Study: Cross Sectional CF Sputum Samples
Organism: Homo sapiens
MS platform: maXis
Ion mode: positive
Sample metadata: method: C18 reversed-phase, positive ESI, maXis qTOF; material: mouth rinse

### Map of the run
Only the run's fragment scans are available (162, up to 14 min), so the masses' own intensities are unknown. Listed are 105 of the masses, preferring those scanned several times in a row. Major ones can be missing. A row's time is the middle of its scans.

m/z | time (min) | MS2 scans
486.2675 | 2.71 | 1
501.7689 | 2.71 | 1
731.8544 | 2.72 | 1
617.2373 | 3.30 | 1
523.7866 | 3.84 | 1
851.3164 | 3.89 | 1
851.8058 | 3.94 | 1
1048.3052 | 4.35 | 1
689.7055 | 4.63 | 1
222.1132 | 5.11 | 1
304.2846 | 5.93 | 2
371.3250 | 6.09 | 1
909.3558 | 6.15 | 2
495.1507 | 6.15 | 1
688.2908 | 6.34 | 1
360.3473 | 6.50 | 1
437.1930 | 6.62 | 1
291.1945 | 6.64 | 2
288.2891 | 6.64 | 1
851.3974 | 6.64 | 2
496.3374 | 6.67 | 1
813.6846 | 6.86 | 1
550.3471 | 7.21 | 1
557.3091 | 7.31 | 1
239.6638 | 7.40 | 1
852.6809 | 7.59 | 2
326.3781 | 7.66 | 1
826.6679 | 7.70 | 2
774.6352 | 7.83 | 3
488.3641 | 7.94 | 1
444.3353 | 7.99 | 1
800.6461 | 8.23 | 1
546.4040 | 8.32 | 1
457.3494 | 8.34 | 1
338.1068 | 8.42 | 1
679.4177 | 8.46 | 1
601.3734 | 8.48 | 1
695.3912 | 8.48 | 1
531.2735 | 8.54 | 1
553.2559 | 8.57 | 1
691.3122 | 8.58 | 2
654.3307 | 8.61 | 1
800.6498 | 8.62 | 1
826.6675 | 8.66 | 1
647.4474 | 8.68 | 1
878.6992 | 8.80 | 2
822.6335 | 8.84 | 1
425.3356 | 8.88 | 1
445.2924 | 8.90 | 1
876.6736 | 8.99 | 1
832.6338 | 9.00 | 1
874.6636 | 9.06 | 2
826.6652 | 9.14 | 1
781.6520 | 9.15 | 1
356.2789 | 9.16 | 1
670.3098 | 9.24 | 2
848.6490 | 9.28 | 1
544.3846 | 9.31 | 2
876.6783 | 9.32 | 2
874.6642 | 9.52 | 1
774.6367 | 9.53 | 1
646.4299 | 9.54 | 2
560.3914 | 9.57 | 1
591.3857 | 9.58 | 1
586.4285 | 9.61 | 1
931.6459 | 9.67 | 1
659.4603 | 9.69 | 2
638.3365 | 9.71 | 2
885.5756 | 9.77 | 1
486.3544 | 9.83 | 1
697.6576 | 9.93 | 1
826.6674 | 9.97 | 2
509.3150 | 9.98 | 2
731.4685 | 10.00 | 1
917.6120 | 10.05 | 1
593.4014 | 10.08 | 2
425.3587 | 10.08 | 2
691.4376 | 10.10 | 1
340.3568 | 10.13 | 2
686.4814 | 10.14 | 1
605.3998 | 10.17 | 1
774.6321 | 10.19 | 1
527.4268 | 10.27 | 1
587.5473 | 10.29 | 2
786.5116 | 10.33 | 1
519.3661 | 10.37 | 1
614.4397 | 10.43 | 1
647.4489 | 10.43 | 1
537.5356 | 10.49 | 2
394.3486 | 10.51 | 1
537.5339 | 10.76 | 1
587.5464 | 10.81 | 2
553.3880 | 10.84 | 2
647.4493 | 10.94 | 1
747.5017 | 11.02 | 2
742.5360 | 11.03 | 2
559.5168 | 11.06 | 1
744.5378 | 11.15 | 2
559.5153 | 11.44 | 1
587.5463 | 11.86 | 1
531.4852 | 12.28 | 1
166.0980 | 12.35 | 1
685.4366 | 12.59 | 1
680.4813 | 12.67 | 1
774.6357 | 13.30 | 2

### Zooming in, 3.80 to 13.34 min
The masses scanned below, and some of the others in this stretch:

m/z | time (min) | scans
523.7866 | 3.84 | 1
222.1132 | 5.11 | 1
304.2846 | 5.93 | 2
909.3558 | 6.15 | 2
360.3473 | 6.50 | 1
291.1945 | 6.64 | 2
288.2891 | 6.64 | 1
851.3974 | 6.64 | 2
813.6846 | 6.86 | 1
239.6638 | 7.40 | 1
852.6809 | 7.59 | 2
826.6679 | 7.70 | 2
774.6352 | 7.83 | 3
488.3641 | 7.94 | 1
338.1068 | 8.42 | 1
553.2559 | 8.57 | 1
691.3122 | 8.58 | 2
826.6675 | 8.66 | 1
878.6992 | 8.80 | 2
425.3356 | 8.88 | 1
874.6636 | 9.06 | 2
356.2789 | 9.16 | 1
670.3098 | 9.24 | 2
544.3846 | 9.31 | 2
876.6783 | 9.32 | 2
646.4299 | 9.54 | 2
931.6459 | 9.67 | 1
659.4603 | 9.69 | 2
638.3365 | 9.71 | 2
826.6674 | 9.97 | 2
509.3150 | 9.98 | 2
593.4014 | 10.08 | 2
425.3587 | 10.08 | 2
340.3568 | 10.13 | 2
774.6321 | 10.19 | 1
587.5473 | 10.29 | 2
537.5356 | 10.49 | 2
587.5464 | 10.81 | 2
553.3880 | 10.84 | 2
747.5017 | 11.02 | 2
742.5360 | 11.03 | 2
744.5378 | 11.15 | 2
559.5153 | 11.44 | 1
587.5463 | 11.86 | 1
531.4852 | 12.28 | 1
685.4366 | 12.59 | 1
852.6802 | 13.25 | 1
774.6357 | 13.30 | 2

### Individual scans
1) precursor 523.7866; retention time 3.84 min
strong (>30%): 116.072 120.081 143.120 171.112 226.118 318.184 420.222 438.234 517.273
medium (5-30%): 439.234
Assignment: Low-mass fragments fit 120.081 C8H10N+. Possible markers: 120.081 (phenylalanine immonium).

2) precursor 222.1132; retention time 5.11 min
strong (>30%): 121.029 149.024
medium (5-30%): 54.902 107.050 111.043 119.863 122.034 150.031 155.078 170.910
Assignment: Ion formula probably C12H16NO3+. (p = 0.81).
Peak assignments: 107.050 C7H7O+ | 111.043 C6H7O2+ | 121.029 C7H5O2+ | 149.024 C8H5O3+ (C4H11N lost) | 150.031 C8H6O3+•

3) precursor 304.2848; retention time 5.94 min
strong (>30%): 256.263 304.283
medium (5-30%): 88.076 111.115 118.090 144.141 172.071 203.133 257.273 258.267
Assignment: Ion formula probably C17H38NO3+. (p = 0.77).
Peak assignments: 88.076 C4H10NO+ | 256.263 C16H34NO+ (CH4O2 lost) | 304.283 C17H38NO3+ (precursor)

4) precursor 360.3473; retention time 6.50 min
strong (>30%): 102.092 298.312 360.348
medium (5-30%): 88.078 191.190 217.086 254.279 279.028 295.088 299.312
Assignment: Ion formula probably C21H46NO3+.

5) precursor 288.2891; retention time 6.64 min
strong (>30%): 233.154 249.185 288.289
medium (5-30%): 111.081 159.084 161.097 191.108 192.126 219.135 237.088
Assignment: Ion formula probably C17H38NO2+. Much of the strong signal is not assigned to this ion.

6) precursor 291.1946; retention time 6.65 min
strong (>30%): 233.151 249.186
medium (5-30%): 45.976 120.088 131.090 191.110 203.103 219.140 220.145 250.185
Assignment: Ion formula probably C18H27O3+.

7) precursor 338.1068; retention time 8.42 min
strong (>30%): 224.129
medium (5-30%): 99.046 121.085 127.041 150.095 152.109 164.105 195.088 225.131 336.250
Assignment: Low-mass fragments fit 121.085 C5H13O3+.

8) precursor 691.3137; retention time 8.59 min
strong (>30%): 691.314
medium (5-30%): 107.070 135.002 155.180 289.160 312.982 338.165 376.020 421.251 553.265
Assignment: Ion formula probably C34H54NaO9P2+. Another ion of the same compound would help confirm this. (p = 0.72).
Peak assignments: 107.070 C4H11O3+ | 155.180 C11H23+ | 289.160 C21H21O+ | 691.314 C34H54NaO9P2+ (precursor)

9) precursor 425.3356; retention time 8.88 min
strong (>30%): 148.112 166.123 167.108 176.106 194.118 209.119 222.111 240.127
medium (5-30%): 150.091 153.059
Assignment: Tentative formulas, best first: C24H45N2O4+, score 0.21. Low-mass fragments fit 166.123 C10H16NO+, 148.112 C10H14N+.

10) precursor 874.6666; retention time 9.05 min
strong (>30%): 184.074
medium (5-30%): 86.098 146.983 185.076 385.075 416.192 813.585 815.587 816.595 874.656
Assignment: Ion C52H93NO7P+, likely [M+H]+ of C52H92NO7P; structure open. (p = 0.74). Likely class: Glycerophospholipids.
Peak assignments: 184.074 C5H15NO4P+ | 816.595 C48H83NO7P+ (C4H10 lost)

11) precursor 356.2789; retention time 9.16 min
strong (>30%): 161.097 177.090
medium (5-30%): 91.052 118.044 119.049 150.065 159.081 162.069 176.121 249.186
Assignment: Ion formula probably C20H38NO4+. Much of the strong signal is not assigned to this ion.

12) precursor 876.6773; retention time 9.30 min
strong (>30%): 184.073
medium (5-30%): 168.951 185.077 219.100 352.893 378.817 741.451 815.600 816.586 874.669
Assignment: A weak lead: PC O-44:6, C52H94NO7P, [M+H]+. This scan alone may not settle the call. (p = 0.68).
Peak assignments: 184.073 C5H15NO4P+ | 219.100 C13H15O3+

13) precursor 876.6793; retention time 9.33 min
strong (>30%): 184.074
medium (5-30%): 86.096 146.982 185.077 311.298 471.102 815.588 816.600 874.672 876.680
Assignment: Likely the lipid PC O-44:6 (C52H94NO7P, [M+H]+). (p = 0.73).
Peak assignments: 86.096 C5H12N+ | 184.074 C5H15NO4P+ | 816.600 C49H85O7P+• | 876.680 C52H95NO7P+ (precursor)

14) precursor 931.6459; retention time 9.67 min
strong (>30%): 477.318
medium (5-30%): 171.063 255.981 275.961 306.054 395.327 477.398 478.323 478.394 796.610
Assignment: Ion formula probably C53H92N2O9P+. This scan alone may not settle the call.

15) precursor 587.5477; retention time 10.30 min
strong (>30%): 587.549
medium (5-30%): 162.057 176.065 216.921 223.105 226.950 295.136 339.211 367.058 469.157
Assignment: Ion formula probably C36H72N2NaO2+. Another ion of the same compound would help confirm this.

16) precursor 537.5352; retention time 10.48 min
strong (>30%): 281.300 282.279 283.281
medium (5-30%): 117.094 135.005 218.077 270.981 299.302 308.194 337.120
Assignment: Ion formula probably C34H69N2O2+. Much of the strong signal is not assigned to this ion.

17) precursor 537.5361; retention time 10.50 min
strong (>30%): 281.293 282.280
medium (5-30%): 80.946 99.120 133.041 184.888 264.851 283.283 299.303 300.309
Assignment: Ion formula probably C34H69N2O2+.

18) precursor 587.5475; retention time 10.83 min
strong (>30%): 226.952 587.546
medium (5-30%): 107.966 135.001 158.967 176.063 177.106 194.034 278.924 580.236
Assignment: Ion formula probably C36H72N2NaO2+. Another ion of the same compound would help confirm this. Much of the strong signal is not assigned to this ion.

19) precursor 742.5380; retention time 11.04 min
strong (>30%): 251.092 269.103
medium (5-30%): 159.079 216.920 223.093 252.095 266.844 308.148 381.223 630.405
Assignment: Ion formula probably C41H77NO8P+. This scan alone may not settle the call.

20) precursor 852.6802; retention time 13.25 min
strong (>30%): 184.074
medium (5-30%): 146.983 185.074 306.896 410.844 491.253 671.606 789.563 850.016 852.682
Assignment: Ion formula probably C50H95NO7P+. (p = 0.57).
Peak assignments: 184.074 C5H15NO4P+ | 852.682 C50H95NO7P+ (precursor)

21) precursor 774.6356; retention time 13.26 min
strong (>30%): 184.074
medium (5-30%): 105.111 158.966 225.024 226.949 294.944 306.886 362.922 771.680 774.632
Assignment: Likely the lipid PC O-36:1 (C44H88NO7P, [M+H]+). (p = 0.74).
Peak assignments: 184.074 C5H15NO4P+ | 774.632 C44H89NO7P+ (precursor)

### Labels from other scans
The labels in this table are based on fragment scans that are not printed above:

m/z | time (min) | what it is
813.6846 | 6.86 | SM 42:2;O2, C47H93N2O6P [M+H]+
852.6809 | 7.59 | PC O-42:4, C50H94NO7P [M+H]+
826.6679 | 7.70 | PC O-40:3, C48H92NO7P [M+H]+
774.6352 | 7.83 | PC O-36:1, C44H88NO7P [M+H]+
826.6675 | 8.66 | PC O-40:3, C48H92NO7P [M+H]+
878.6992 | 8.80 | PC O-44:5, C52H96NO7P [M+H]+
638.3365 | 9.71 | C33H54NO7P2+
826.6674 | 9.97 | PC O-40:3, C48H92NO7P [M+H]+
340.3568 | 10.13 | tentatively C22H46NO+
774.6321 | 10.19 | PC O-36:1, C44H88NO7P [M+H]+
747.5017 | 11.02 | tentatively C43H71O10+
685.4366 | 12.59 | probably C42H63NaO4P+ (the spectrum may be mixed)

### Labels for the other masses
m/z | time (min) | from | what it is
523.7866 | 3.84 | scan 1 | unassigned
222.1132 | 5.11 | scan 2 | tentatively C12H16NO3+
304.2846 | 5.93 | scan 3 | tentatively C17H38NO3+
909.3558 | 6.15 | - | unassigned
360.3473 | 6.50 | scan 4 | tentatively C21H46NO3+
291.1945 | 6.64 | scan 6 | tentatively C18H27O3+
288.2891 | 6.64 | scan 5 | tentatively C17H38NO2+ (the spectrum may be mixed)
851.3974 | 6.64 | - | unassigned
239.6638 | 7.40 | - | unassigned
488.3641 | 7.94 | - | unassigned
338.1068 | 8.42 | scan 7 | unassigned
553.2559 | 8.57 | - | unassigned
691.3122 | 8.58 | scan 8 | tentatively C34H54NaO9P2+
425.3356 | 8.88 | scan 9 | unassigned
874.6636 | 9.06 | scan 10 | probably C52H92NO7P [M+H]+
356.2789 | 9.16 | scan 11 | tentatively C20H38NO4+ (the spectrum may be mixed)
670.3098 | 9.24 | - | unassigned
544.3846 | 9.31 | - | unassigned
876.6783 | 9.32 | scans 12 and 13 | likely PC O-44:6, C52H94NO7P [M+H]+
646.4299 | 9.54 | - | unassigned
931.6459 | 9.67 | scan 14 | tentatively C53H92N2O9P+
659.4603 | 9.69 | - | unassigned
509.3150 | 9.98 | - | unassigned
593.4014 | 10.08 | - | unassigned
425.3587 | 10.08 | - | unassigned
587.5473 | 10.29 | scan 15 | tentatively C36H72N2NaO2+
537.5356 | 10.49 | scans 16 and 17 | tentatively C34H69N2O2+ (the spectrum may be mixed)
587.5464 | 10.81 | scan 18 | tentatively C36H72N2NaO2+ (the spectrum may be mixed)
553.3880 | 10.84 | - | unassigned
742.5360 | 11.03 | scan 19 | tentatively C41H77NO8P+
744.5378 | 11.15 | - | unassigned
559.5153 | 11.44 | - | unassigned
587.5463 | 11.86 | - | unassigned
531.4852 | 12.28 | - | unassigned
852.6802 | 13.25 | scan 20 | tentatively C50H95NO7P+
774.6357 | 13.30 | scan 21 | likely PC O-36:1, C44H88NO7P [M+H]+